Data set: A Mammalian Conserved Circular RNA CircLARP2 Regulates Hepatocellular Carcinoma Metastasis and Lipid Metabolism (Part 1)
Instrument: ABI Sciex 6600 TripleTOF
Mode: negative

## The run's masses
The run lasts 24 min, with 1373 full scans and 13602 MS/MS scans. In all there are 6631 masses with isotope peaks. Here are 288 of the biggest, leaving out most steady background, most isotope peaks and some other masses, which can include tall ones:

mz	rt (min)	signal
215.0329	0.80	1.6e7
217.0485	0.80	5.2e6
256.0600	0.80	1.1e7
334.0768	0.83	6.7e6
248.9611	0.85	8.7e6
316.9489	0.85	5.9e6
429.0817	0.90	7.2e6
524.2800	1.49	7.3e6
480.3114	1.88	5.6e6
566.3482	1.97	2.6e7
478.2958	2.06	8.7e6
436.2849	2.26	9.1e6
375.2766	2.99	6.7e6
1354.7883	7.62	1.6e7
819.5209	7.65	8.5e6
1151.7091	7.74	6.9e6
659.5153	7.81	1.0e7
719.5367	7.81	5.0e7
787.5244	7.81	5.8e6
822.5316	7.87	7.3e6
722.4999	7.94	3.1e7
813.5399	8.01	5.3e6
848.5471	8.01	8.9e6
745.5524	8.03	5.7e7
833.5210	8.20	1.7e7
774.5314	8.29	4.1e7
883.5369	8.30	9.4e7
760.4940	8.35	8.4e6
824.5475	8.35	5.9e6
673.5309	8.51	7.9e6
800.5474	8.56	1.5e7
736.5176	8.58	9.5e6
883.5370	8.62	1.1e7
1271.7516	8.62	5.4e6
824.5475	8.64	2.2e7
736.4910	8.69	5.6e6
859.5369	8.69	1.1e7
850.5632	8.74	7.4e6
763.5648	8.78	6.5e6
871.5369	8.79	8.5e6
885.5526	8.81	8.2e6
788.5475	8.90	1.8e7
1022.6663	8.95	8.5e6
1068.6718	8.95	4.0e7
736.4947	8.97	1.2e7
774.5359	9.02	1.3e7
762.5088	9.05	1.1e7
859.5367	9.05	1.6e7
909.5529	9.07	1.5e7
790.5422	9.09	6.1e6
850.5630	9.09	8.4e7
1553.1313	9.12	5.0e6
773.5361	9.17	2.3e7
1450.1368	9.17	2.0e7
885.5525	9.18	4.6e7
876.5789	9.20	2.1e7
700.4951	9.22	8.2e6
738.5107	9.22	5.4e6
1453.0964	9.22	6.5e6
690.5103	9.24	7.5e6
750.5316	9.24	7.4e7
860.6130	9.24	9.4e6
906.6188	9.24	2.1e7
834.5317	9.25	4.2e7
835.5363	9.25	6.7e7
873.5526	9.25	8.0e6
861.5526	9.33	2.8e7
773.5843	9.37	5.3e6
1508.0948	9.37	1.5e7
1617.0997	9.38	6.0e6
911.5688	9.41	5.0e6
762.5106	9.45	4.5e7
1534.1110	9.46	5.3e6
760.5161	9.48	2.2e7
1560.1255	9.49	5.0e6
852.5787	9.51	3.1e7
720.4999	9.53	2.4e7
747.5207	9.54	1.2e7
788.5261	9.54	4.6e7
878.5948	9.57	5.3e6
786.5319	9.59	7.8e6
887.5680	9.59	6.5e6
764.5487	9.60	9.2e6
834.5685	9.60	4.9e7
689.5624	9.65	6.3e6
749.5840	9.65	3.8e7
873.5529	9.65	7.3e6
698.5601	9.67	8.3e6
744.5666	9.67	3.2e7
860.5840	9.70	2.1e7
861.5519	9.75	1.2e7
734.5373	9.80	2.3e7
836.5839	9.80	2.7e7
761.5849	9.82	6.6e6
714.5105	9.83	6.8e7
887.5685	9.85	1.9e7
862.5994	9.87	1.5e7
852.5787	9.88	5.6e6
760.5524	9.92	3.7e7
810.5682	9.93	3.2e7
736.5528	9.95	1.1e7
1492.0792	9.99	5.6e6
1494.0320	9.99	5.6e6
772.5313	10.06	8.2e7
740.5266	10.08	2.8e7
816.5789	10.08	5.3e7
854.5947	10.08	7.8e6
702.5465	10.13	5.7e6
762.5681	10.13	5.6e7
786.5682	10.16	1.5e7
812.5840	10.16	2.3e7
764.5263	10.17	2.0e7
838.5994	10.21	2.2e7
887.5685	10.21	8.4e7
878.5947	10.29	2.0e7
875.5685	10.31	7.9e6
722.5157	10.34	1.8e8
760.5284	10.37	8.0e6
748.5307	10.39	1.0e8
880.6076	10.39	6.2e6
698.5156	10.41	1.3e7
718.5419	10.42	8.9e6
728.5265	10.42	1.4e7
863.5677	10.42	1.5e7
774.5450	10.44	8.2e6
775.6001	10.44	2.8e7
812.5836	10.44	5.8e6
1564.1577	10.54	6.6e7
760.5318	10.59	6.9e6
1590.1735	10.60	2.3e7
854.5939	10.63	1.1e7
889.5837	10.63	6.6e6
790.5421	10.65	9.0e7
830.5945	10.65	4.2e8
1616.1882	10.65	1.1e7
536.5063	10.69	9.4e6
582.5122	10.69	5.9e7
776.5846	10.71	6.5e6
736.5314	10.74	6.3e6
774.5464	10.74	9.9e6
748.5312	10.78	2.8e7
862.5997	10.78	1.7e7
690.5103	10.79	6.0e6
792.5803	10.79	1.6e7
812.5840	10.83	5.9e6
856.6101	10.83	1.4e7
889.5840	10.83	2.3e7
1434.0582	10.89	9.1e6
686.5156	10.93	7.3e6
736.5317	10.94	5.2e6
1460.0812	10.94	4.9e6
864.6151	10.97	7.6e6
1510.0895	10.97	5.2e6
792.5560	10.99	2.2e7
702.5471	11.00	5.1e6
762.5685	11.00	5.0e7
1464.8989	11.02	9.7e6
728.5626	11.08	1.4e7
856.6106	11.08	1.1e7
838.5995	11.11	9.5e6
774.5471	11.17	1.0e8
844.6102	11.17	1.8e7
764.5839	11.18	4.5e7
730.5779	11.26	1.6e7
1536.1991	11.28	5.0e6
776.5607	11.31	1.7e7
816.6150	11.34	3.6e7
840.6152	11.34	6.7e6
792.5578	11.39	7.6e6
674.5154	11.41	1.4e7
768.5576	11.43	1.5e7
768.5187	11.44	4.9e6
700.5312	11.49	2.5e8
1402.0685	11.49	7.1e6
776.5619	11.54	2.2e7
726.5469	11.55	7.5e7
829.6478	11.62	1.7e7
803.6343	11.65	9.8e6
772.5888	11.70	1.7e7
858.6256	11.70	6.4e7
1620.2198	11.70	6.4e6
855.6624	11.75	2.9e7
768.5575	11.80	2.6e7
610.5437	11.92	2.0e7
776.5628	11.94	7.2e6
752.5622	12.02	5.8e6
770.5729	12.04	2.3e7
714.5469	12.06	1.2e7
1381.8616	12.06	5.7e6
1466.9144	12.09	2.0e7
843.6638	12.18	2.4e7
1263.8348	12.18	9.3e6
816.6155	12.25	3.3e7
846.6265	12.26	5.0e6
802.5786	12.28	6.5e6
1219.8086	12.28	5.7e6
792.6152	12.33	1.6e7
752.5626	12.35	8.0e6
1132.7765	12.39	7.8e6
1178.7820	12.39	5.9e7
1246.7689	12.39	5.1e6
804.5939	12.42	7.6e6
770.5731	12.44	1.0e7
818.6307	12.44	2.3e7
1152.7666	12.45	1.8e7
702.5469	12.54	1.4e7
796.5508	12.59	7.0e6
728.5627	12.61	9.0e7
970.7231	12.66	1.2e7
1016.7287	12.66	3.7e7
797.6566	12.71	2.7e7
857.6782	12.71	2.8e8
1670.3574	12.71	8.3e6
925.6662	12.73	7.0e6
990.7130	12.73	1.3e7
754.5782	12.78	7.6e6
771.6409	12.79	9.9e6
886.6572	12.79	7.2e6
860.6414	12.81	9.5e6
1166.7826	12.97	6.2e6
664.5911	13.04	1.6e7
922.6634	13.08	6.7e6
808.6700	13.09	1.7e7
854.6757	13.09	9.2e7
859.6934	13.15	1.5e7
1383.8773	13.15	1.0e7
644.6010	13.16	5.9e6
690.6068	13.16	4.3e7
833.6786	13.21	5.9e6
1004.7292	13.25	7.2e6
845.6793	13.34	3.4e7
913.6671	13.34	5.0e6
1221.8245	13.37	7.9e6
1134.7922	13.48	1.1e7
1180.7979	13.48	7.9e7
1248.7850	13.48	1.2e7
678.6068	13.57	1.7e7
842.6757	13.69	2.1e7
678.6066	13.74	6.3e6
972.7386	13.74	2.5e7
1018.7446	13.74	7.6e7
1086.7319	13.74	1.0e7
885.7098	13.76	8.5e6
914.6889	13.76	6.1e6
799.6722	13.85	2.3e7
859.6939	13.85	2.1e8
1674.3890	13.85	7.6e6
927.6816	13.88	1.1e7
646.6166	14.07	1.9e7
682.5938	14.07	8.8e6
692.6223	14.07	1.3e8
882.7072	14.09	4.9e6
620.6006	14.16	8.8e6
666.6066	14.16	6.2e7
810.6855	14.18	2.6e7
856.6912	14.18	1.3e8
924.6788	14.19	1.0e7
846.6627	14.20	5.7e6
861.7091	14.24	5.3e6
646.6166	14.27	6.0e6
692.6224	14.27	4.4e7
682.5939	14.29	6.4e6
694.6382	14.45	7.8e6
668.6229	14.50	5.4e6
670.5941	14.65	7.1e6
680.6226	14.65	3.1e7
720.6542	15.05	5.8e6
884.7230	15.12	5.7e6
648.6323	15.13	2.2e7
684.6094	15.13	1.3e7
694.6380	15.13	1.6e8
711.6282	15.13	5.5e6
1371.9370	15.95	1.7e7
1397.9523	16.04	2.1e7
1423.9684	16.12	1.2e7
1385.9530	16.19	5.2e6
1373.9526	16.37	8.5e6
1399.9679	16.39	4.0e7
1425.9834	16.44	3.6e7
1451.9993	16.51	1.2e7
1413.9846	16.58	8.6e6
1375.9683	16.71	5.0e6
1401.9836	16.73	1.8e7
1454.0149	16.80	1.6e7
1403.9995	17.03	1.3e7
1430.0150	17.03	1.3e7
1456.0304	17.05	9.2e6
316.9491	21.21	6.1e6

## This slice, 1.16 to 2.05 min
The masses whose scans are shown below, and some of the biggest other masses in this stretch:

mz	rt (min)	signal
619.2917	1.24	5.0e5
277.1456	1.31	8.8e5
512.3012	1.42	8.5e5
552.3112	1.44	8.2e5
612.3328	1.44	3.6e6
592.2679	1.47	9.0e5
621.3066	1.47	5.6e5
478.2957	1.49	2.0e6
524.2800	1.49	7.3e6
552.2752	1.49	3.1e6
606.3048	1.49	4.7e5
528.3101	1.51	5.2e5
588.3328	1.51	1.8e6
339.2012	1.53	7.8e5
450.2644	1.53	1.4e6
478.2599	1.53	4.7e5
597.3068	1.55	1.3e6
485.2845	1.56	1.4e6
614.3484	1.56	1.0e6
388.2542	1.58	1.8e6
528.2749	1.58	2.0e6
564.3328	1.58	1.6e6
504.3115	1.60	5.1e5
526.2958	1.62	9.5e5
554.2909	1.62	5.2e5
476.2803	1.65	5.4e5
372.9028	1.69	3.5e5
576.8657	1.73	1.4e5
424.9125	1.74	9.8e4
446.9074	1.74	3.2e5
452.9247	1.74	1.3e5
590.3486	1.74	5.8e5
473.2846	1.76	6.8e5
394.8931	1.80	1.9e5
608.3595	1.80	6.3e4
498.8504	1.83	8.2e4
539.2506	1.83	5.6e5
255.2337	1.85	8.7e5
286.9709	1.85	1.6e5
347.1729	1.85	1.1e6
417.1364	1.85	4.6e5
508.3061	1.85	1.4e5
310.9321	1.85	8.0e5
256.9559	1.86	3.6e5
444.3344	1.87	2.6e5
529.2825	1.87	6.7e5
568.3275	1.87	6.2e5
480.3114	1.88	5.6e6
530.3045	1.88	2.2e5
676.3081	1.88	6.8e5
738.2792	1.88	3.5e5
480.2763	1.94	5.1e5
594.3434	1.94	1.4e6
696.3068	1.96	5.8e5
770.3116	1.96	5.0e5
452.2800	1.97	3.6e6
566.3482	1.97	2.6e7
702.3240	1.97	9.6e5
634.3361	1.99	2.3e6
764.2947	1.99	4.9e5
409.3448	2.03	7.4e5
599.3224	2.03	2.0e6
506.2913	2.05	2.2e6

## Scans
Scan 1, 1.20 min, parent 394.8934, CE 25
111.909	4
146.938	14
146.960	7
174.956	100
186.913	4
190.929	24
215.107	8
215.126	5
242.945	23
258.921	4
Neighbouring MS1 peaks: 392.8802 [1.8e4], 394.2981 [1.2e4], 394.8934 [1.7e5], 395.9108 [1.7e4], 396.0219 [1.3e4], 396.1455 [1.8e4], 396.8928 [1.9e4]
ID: Likely inorganic or metal-containing ion.

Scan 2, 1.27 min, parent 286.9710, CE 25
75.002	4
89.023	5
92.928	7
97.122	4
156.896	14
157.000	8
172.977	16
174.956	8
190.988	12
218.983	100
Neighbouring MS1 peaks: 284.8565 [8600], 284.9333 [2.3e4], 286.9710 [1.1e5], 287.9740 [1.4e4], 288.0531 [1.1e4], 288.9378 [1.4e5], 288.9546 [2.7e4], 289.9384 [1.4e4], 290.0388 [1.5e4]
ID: Likely inorganic or metal-containing ion.

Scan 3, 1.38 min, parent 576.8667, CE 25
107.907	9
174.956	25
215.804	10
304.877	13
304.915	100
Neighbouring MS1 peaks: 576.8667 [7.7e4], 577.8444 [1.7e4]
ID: Likely inorganic or metal-containing ion. This scan alone may not settle the call.

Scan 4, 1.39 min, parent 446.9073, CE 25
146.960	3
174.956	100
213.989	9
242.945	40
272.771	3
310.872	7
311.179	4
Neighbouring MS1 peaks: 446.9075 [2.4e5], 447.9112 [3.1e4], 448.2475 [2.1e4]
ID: Likely inorganic or metal-containing ion.

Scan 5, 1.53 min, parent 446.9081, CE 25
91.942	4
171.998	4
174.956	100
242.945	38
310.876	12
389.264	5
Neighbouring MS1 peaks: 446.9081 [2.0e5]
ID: Likely inorganic or metal-containing ion.

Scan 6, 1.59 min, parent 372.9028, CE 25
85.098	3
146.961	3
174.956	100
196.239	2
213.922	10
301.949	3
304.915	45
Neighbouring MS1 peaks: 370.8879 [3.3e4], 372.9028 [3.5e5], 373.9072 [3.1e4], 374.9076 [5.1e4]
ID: Likely inorganic or metal-containing ion.

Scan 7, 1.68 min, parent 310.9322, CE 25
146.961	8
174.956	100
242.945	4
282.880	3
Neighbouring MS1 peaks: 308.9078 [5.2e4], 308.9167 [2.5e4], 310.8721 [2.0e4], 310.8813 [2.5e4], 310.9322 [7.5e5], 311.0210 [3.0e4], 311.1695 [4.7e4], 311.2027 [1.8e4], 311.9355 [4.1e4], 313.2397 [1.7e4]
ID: Likely inorganic or metal-containing ion.

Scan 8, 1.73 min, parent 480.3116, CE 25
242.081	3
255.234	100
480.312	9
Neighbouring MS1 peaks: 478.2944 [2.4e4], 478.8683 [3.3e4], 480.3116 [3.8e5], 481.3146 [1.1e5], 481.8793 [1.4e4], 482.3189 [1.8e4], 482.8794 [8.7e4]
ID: Ion C23H47NO7P-, likely [M-H]- of C23H48NO7P; structure open. Likely class: Glycerophospholipids.
Peaks:
  m/z 255.234 C16H31O2-
  m/z 480.312 C23H47NO7P- (precursor)

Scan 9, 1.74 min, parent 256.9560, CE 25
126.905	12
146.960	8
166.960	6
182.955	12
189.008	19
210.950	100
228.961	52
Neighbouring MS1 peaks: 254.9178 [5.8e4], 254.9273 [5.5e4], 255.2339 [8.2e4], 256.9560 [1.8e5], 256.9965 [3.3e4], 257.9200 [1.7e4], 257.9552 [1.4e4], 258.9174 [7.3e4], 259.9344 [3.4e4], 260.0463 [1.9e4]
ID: Likely inorganic or metal-containing ion.

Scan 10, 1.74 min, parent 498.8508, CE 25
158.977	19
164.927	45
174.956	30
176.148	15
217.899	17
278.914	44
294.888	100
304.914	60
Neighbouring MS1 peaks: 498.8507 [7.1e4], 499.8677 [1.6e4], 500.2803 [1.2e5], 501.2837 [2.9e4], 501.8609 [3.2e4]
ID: Likely inorganic or metal-containing ion.

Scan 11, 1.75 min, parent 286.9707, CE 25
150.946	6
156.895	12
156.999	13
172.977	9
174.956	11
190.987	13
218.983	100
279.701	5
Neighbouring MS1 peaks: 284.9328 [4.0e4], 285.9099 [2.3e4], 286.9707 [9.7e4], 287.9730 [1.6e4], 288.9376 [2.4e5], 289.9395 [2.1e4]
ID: Likely inorganic or metal-containing ion.

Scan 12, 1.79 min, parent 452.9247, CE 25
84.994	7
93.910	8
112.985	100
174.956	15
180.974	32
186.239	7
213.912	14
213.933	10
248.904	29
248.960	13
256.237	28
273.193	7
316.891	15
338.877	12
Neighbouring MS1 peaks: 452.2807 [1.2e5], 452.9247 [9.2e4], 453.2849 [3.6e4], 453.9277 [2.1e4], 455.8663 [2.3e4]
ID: Likely inorganic or metal-containing ion.

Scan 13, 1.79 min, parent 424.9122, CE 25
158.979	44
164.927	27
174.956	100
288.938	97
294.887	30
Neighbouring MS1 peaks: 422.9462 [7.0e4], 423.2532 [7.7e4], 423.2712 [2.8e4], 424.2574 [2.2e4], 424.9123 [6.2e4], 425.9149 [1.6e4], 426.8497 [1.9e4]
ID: Likely inorganic or metal-containing ion.

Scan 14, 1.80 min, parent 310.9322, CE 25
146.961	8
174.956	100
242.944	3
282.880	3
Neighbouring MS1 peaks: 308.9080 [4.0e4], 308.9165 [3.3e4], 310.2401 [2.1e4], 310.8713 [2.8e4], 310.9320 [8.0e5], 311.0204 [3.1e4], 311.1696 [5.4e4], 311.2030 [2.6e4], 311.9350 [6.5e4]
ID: Likely inorganic or metal-containing ion.

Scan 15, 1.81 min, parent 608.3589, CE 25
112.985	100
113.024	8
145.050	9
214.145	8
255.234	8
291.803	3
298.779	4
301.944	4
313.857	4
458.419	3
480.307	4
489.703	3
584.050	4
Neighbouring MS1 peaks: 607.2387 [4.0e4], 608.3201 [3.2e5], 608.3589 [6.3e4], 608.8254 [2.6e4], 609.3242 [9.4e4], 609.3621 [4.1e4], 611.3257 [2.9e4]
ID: Ion C29H55NO10P-, likely [M-H]- of C29H56NO10P; structure open. Much of the strong signal is not assigned to this ion. The spectrum may be mixed.

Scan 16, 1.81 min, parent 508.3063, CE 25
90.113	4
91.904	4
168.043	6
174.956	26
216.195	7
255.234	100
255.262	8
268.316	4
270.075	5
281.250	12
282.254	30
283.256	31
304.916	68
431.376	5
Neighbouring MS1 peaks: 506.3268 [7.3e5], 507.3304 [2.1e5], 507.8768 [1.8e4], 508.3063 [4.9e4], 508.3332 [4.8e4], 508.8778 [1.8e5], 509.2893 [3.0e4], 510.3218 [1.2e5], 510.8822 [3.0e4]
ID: Ion C24H47NO8P-, likely [M-H]- of C24H48NO8P; structure open. Likely class: Glycerophospholipids. The spectrum may be mixed.
Ranked candidates for C24H48NO8P [M-H]-:
  CCCCCCCCCCCCCCCC(=O)OCC(COP(=O)(O)OCCN(C)C)OC=O (in silico), p=0.11
  other, p=0.89
Peaks:
  m/z 168.043 C4H11NO4P-
  m/z 255.234 C16H31O2-
  m/z 270.075 C8H17NO7P-
  m/z 281.250 C18H33O2-

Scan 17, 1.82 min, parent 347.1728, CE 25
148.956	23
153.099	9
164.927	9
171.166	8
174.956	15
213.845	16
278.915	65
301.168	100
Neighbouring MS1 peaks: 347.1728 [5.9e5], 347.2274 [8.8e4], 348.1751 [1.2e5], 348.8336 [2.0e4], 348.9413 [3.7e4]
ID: Tentative composition C16H27O8-. This scan alone may not settle the call.

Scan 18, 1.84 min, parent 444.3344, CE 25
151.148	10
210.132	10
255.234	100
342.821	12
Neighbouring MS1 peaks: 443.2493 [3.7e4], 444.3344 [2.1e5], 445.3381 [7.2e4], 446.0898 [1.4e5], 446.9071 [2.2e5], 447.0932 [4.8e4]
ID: Tentative composition C24H46NO6-.
Peaks:
  m/z 255.234 C16H31O2- (loss of C8H15NO4)

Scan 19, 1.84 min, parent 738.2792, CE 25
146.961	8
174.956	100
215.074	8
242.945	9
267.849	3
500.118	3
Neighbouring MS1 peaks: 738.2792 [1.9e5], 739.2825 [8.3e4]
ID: Candidate ion formulas, none certain: C30H50N3O14P2- 0.14. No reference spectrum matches.

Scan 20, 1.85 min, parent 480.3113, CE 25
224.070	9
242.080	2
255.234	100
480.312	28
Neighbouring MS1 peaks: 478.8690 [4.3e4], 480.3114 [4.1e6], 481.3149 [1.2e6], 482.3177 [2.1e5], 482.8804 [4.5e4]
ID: Ion C23H47NO7P-, likely [M-H]- of C23H48NO7P; structure open. Likely class: Glycerophospholipids.
Peaks:
  m/z 224.070 C7H15NO5P-
  m/z 255.234 C16H31O2-
  m/z 480.312 C23H47NO7P- (precursor)

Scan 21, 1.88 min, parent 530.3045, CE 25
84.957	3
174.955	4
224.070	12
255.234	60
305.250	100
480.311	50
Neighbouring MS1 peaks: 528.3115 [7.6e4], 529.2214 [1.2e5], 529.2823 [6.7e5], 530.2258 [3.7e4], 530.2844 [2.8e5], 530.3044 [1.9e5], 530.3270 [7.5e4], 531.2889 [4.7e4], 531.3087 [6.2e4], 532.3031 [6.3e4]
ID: Likely the lipid LPC 16:0 (C24H50NO7P, [M+Cl]-). The spectrum may be mixed.
Peaks:
  m/z 255.234 C16H31O2-

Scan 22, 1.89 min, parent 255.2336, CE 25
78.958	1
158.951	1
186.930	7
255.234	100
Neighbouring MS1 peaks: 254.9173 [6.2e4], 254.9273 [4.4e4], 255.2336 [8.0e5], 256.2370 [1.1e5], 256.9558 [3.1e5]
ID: Comes out with scan 8, which has this ion among its fragments, so it may be a piece broken off in the ion source. From this scan alone: Composition C16H31O2-; not identified further. Possibly formed in the source.

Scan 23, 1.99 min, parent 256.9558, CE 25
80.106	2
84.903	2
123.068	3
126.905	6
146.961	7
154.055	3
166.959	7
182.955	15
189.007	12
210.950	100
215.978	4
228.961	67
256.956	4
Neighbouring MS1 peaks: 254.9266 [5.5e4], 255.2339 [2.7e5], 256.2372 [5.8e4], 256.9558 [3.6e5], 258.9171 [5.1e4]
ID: Likely inorganic or metal-containing ion.

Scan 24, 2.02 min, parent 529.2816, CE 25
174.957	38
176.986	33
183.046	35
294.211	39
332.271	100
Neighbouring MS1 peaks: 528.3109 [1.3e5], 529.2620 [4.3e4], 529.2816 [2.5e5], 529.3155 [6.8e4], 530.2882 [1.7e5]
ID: Tentative composition C30H41O8-. This scan alone may not settle the call.

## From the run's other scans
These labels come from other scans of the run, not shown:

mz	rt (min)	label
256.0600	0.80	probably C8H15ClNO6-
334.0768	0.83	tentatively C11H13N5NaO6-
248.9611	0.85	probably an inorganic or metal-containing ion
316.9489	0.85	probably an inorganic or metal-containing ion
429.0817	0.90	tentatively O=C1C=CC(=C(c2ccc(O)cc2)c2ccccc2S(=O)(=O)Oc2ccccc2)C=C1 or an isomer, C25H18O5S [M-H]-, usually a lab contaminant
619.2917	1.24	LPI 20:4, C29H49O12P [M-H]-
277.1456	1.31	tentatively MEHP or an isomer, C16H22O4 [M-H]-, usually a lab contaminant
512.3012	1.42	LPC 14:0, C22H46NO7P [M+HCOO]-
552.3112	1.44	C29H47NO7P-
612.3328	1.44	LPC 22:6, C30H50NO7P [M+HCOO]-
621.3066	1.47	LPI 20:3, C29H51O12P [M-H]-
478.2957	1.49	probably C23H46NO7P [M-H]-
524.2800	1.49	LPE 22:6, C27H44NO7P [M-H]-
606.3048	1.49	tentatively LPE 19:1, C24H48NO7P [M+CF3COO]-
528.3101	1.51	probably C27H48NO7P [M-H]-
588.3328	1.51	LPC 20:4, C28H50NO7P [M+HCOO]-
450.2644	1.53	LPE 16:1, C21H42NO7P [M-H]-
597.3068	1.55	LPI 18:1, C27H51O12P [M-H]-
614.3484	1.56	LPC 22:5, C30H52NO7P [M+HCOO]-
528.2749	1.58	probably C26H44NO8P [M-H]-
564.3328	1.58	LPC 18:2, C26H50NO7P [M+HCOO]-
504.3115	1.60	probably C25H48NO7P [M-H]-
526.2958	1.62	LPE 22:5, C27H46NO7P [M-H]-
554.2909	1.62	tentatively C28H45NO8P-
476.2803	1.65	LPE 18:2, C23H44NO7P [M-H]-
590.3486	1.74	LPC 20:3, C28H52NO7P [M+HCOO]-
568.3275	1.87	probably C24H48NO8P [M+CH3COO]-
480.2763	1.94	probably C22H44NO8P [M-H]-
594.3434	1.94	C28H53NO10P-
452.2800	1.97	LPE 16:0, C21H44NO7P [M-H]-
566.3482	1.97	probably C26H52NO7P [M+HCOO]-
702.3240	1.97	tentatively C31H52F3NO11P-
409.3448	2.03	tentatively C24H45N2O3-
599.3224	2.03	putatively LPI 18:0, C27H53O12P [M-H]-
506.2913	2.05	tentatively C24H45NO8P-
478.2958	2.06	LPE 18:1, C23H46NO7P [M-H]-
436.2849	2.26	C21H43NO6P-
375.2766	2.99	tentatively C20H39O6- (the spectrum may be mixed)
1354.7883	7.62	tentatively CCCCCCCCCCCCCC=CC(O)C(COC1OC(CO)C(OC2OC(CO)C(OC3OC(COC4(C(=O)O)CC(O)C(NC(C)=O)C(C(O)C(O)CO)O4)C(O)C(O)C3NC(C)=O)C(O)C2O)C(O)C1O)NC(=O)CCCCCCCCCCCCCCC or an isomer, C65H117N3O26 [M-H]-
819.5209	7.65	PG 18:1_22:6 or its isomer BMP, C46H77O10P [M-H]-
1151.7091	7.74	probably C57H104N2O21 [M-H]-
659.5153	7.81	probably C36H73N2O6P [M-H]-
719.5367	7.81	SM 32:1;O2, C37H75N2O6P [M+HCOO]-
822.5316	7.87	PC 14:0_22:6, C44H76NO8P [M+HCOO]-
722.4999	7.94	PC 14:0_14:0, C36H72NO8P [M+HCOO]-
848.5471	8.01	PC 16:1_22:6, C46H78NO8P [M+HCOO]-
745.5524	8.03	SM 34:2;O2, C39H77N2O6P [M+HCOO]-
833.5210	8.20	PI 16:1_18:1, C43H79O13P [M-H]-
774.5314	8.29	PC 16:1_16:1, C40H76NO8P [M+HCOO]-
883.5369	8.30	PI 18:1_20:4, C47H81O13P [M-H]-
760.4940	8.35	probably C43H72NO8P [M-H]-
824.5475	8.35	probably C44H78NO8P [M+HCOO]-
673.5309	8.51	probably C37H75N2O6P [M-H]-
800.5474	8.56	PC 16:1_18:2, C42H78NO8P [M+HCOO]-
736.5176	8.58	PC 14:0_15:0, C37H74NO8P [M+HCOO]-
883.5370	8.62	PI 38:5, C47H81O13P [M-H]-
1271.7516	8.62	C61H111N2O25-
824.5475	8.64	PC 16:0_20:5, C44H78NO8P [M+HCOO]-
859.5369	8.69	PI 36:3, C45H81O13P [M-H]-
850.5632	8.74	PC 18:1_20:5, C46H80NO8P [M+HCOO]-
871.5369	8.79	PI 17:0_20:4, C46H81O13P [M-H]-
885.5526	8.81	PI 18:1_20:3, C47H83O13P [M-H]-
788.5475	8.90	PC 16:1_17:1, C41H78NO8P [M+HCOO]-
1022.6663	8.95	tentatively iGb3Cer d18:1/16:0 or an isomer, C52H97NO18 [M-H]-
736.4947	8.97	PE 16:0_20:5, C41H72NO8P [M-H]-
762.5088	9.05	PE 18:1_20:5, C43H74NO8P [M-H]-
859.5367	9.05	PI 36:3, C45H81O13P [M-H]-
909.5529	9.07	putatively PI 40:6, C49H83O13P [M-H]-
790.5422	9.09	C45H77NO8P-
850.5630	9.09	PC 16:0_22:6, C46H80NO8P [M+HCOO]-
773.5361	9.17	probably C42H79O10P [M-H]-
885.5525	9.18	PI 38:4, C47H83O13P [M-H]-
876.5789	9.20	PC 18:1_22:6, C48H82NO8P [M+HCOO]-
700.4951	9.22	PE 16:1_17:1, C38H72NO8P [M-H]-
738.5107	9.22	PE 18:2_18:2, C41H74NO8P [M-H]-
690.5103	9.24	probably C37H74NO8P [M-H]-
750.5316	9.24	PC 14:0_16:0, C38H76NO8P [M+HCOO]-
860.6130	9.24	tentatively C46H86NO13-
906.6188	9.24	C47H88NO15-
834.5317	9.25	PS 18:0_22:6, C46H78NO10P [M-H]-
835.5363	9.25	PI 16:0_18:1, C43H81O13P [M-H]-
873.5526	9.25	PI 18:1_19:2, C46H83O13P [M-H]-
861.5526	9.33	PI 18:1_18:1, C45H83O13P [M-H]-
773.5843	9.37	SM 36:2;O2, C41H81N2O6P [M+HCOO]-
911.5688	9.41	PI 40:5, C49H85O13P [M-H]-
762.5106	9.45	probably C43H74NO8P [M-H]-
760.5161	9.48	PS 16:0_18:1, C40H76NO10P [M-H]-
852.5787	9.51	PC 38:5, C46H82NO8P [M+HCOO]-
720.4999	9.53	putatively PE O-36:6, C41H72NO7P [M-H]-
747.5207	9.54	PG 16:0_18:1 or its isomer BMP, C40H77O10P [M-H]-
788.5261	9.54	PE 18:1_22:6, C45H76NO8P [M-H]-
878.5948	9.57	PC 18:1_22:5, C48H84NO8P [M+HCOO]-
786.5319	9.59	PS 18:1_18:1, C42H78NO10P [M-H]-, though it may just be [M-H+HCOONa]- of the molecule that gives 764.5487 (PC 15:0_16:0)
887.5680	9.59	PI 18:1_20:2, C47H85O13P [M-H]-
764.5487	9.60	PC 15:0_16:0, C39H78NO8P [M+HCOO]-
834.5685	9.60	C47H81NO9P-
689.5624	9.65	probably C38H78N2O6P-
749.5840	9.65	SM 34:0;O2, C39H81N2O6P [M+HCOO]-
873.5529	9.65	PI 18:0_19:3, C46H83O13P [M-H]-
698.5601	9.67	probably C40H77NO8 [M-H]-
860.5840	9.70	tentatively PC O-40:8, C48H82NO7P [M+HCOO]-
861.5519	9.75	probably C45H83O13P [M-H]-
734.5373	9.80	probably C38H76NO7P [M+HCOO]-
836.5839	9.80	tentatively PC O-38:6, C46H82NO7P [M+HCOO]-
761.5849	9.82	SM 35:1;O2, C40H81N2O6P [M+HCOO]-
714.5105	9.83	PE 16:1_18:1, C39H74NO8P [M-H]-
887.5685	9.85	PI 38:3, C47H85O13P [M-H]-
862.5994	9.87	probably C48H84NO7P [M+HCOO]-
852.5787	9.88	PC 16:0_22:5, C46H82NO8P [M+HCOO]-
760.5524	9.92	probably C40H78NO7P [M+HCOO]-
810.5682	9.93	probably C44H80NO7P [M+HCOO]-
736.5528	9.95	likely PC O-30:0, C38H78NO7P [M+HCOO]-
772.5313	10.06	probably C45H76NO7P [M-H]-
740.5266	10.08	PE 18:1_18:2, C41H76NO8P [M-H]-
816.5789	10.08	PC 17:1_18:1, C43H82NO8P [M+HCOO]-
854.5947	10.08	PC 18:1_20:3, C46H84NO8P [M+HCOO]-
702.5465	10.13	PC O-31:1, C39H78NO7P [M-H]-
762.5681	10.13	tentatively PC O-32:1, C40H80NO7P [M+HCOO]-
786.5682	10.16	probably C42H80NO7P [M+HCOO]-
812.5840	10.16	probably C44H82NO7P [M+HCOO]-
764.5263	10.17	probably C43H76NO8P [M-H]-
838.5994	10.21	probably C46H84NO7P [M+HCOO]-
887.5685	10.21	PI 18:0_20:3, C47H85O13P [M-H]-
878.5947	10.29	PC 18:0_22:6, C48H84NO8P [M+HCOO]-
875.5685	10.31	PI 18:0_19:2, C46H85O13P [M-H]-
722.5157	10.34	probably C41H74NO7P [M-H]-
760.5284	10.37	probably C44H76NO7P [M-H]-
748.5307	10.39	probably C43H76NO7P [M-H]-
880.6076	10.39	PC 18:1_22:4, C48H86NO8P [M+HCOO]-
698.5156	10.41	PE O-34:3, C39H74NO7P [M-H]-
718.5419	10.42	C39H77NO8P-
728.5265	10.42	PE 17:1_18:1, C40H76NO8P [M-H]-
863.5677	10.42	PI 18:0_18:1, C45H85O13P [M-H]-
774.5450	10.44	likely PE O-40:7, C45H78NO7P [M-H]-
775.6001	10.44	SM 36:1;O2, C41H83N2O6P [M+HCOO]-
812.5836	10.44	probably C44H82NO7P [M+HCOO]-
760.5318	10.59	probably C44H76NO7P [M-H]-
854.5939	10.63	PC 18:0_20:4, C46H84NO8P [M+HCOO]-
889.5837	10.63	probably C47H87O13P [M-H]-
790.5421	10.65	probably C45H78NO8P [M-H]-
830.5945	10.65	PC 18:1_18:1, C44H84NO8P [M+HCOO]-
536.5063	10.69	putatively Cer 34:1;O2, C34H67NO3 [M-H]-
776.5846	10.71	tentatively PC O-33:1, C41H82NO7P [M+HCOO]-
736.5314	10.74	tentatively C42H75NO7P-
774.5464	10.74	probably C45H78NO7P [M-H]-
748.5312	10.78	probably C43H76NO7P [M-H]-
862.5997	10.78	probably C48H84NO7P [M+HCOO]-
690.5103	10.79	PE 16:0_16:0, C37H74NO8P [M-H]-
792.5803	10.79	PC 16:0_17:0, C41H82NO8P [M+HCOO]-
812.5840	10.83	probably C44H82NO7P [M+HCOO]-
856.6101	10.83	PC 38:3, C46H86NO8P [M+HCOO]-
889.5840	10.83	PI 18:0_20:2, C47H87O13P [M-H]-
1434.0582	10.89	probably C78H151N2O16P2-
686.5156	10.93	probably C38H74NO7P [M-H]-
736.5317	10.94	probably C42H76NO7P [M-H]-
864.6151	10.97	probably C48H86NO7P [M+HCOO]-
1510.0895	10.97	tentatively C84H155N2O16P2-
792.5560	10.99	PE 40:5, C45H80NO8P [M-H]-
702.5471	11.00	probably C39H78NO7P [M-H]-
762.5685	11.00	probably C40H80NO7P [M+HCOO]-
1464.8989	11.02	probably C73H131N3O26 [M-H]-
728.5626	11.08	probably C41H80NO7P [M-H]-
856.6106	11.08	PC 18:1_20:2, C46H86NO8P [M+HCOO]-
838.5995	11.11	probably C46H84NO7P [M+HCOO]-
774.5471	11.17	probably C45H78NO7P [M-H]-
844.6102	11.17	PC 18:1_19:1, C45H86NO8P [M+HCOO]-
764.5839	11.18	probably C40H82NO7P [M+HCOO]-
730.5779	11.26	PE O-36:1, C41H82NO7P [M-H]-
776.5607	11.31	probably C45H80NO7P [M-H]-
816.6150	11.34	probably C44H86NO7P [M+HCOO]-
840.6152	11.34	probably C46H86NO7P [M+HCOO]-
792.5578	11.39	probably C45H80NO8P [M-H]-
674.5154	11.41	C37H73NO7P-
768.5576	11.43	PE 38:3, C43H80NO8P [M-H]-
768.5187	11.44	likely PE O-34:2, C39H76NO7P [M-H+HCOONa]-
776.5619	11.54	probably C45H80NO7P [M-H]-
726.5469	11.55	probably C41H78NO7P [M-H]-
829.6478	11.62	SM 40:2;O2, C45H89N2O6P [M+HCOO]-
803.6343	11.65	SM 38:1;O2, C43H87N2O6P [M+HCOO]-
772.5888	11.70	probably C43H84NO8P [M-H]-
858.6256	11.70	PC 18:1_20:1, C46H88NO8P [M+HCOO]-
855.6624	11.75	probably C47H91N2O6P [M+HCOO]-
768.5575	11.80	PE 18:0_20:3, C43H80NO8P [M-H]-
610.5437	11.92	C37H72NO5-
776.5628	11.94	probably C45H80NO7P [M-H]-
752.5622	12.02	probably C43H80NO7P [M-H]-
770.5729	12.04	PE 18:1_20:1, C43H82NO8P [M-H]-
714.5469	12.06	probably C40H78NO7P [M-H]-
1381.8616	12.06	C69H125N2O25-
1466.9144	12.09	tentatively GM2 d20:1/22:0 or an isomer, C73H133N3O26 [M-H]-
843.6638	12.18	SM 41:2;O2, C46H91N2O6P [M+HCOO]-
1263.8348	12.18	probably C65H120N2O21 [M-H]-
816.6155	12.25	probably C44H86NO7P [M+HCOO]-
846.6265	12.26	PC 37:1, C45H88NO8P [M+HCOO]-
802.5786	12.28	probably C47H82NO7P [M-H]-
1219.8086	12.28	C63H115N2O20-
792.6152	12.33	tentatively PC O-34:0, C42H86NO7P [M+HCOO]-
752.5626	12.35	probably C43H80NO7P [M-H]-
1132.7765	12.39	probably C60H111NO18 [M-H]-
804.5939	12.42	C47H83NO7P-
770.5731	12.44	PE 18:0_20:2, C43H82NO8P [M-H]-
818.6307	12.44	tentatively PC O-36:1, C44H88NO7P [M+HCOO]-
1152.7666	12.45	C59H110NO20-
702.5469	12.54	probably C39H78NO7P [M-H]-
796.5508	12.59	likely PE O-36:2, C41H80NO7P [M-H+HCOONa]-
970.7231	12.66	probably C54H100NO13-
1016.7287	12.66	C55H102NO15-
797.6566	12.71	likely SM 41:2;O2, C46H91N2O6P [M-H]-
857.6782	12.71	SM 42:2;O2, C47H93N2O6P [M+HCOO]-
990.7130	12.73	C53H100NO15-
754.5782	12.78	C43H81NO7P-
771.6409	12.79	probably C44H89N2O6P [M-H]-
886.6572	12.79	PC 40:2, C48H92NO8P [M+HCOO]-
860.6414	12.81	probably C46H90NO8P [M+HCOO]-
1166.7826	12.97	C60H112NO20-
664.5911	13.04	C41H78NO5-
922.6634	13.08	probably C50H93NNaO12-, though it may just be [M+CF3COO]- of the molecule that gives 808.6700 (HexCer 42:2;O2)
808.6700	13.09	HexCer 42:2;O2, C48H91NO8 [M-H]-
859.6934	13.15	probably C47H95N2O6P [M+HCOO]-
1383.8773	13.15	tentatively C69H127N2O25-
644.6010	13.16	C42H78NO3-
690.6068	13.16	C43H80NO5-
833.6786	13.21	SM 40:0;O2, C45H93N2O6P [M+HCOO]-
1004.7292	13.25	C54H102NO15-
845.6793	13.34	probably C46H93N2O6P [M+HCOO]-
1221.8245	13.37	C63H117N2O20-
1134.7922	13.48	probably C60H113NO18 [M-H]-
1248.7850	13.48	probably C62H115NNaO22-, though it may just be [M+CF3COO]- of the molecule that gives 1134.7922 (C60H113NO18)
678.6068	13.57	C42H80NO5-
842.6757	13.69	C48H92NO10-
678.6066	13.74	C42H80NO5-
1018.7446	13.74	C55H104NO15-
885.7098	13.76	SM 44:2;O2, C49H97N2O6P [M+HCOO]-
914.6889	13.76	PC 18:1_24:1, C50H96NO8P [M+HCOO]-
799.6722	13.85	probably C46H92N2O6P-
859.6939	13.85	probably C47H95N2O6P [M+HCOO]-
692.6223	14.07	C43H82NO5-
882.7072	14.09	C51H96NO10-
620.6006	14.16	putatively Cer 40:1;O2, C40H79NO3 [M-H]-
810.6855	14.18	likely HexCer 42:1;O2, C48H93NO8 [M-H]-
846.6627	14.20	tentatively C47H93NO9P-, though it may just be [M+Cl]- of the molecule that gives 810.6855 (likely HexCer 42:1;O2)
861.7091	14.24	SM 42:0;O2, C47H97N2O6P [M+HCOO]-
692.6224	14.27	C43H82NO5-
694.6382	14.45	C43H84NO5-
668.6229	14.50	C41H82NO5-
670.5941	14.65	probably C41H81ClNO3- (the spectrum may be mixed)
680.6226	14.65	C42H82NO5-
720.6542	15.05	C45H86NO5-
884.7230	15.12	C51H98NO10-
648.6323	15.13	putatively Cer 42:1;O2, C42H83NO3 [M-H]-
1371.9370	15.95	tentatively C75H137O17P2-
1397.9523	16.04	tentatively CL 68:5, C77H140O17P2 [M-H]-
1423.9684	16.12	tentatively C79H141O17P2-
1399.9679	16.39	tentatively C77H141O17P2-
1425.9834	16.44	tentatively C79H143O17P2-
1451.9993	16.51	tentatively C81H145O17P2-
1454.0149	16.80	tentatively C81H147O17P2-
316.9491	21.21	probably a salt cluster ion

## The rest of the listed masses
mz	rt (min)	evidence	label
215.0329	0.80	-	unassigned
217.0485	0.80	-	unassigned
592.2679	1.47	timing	probably [M-H+HCOONa]- of the molecule that gives 524.2800 (LPE 22:6)
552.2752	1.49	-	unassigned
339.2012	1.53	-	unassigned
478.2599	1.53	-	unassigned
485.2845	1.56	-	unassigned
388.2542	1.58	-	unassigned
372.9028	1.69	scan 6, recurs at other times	probably an inorganic or metal-containing ion (perhaps background, or a peak's tail)
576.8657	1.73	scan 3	probably an inorganic or metal-containing ion
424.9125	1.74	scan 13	probably an inorganic or metal-containing ion
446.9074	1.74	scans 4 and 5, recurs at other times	probably an inorganic or metal-containing ion (perhaps background, or a peak's tail)
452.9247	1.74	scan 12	probably an inorganic or metal-containing ion
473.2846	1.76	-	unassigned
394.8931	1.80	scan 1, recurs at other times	probably an inorganic or metal-containing ion (perhaps background, or a peak's tail)
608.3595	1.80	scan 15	probably C29H56NO10P [M-H]- (the spectrum may be mixed)
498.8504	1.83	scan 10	probably an inorganic or metal-containing ion
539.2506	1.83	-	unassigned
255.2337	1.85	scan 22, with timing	C16H31O2-, probably an in-source fragment of the molecule that gives 480.3114 (C23H48NO7P)
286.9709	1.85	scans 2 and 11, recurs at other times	probably an inorganic or metal-containing ion (perhaps background, or a peak's tail)
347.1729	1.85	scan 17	tentatively C16H27O8-
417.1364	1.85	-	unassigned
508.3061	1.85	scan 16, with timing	probably [M-H]- of the molecule that gives 568.3275 (C24H48NO8P)
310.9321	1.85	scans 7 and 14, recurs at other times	probably an inorganic or metal-containing ion (perhaps background, or a peak's tail)
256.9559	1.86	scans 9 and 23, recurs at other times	probably an inorganic or metal-containing ion (perhaps background, or a peak's tail)
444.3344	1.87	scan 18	tentatively C24H46NO6-
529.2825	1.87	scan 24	tentatively C30H41O8-
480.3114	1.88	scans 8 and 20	probably C23H48NO7P [M-H]-
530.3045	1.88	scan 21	likely LPC 16:0, C24H50NO7P [M+Cl]- (the spectrum may be mixed)
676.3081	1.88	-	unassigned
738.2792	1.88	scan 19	unassigned
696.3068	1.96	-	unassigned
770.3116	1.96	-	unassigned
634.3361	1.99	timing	probably [M+HCOO+HCOONa]- of the molecule that gives 566.3482 (C26H52NO7P)
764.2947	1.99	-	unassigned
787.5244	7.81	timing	probably [M+HCOO+HCOONa]- of the molecule that gives 719.5367 (SM 32:1;O2)
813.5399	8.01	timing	probably [M+HCOO+HCOONa]- of the molecule that gives 745.5524 (SM 34:2;O2)
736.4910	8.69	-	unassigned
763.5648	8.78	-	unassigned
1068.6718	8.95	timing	probably [M+HCOO]- of the molecule that gives 1022.6663 (tentatively iGb3Cer d18:1/16:0 or an isomer)
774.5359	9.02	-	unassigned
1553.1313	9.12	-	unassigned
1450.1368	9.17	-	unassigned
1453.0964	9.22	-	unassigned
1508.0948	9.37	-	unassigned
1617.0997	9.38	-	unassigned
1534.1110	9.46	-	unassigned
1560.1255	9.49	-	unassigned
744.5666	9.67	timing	probably [M+HCOO]- of the molecule that gives 698.5601 (C40H77NO8)
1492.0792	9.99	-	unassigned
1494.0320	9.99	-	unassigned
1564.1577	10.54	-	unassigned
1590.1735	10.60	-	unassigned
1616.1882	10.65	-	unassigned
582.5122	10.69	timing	probably [M+HCOO]- of the molecule that gives 536.5063 (putatively Cer 34:1;O2)
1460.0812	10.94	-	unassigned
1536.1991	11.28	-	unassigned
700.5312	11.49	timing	probably [M-H]- of the molecule that gives 768.5187 (likely PE O-34:2)
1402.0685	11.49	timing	probably [2M-H]- of the molecule that gives 768.5187 (likely PE O-34:2)
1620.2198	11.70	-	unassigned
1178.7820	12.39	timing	probably [M+HCOO]- of the molecule that gives 1132.7765 (C60H111NO18)
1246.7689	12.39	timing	probably [M+CF3COO]- of the molecule that gives 1132.7765 (C60H111NO18)
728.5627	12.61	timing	probably [M-H]- of the molecule that gives 796.5508 (likely PE O-36:2)
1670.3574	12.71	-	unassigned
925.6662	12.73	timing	probably [M+HCOO+HCOONa]- of the molecule that gives 857.6782 (SM 42:2;O2)
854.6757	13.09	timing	probably [M+HCOO]- of the molecule that gives 808.6700 (HexCer 42:2;O2)
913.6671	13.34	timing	probably [M+HCOO+HCOONa]- of the molecule that gives 845.6793 (C46H93N2O6P)
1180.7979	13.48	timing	probably [M+HCOO]- of the molecule that gives 1134.7922 (C60H113NO18)
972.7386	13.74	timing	probably [M-H]- of the molecule that gives 1018.7446 (C54H103NO13)
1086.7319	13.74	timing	probably [M+HCOO+HCOONa]- of the molecule that gives 1018.7446 (C54H103NO13)
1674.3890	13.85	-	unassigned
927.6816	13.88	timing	probably [M+HCOO+HCOONa]- of the molecule that gives 859.6939 (C47H95N2O6P)
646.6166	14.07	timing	probably [M-H]- of the molecule that gives 692.6223 (C42H81NO3)
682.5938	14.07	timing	probably [M+Cl]- of the molecule that gives 692.6223 (C42H81NO3)
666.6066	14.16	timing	probably [M+HCOO]- of the molecule that gives 620.6006 (putatively Cer 40:1;O2)
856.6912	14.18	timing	probably [M+HCOO]- of the molecule that gives 810.6855 (likely HexCer 42:1;O2)
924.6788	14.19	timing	probably [M+CF3COO]- of the molecule that gives 810.6855 (likely HexCer 42:1;O2)
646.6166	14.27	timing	probably [M-H]- of the molecule that gives 692.6224 (C42H81NO3)
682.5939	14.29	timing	probably [M+Cl]- of the molecule that gives 692.6224 (C42H81NO3)
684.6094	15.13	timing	probably [M+Cl]- of the molecule that gives 648.6323 (putatively Cer 42:1;O2)
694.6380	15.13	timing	probably [M+HCOO]- of the molecule that gives 648.6323 (putatively Cer 42:1;O2)
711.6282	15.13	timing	probably [M+NO3]- of the molecule that gives 648.6323 (putatively Cer 42:1;O2)
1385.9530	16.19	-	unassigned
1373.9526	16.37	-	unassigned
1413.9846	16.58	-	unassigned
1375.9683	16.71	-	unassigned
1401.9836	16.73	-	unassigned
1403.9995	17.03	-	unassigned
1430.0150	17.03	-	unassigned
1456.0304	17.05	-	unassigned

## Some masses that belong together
- At 1.49 min, 2 masses probably come from one molecule, LPE 22:6 (C27H44NO7P): 524.2800 [M-H]- and 592.2679 [M-H+HCOONa]-.
- At 1.87 min, 2 masses probably come from one molecule, C24H48NO8P: 568.3275 [M+CH3COO]- and 508.3061 [M-H]-.
- At 1.88 min, 2 masses probably come from one molecule, C23H48NO7P: 480.3114 [M-H]- and 255.2337 fragment.
- At 1.97 min, 2 masses probably come from one molecule, C26H52NO7P: 566.3482 [M+HCOO]- and 634.3361 [M+HCOO+HCOONa]-.
- At 7.81 min, 2 masses probably come from one molecule, SM 32:1;O2 (C37H75N2O6P): 719.5367 [M+HCOO]- and 787.5244 [M+HCOO+HCOONa]-.
- At 8.03 min, 2 masses probably come from one molecule, SM 34:2;O2 (C39H77N2O6P): 745.5524 [M+HCOO]- and 813.5399 [M+HCOO+HCOONa]-.
- At 8.95 min, 2 masses probably come from one molecule, tentatively iGb3Cer d18:1/16:0 or an isomer (C52H97NO18): 1022.6663 [M-H]- and 1068.6718 [M+HCOO]-.
- At 9.67 min, 2 masses probably come from one molecule, C40H77NO8: 698.5601 [M-H]- and 744.5666 [M+HCOO]-.
- At 10.69 min, 2 masses probably come from one molecule, putatively Cer 34:1;O2 (C34H67NO3): 536.5063 [M-H]- and 582.5122 [M+HCOO]-.
- At 11.44 min, 3 masses probably come from one molecule, likely PE O-34:2 (C39H76NO7P): 768.5187 [M-H+HCOONa]-, 700.5312 [M-H]- and 1402.0685 [2M-H]-.
- At 12.39 min, 3 masses probably come from one molecule, C60H111NO18: 1132.7765 [M-H]-, 1178.7820 [M+HCOO]- and 1246.7689 [M+CF3COO]-.
- At 12.59 min, 2 masses probably come from one molecule, likely PE O-36:2 (C41H80NO7P): 796.5508 [M-H+HCOONa]- and 728.5627 [M-H]-.
- At 12.71 min, 2 masses probably come from one molecule, SM 42:2;O2 (C47H93N2O6P): 857.6782 [M+HCOO]- and 925.6662 [M+HCOO+HCOONa]-.
- At 13.09 min, 2 masses probably come from one molecule, HexCer 42:2;O2 (C48H91NO8): 808.6700 [M-H]- and 854.6757 [M+HCOO]-.
- At 13.34 min, 2 masses probably come from one molecule, C46H93N2O6P: 845.6793 [M+HCOO]- and 913.6671 [M+HCOO+HCOONa]-.
- At 13.48 min, 2 masses probably come from one molecule, C60H113NO18: 1134.7922 [M-H]- and 1180.7979 [M+HCOO]-.
- At 13.74 min, 3 masses probably come from one molecule, C54H103NO13: 1018.7446 [M+HCOO]-, 972.7386 [M-H]- and 1086.7319 [M+HCOO+HCOONa]-.
- At 13.85 min, 2 masses probably come from one molecule, C47H95N2O6P: 859.6939 [M+HCOO]- and 927.6816 [M+HCOO+HCOONa]-.
- At 14.07 min, 3 masses probably come from one molecule, C42H81NO3: 692.6223 [M+HCOO]-, 646.6166 [M-H]- and 682.5938 [M+Cl]-.
- At 14.16 min, 2 masses probably come from one molecule, putatively Cer 40:1;O2 (C40H79NO3): 620.6006 [M-H]- and 666.6066 [M+HCOO]-.
- At 14.18 min, 3 masses probably come from one molecule, likely HexCer 42:1;O2 (C48H93NO8): 810.6855 [M-H]-, 856.6912 [M+HCOO]- and 924.6788 [M+CF3COO]-.
- At 14.27 min, 3 masses probably come from one molecule, C42H81NO3: 692.6224 [M+HCOO]-, 646.6166 [M-H]- and 682.5939 [M+Cl]-.
- At 15.13 min, 4 masses probably come from one molecule, putatively Cer 42:1;O2 (C42H83NO3): 648.6323 [M-H]-, 694.6380 [M+HCOO]-, 684.6094 [M+Cl]- and 711.6282 [M+NO3]-.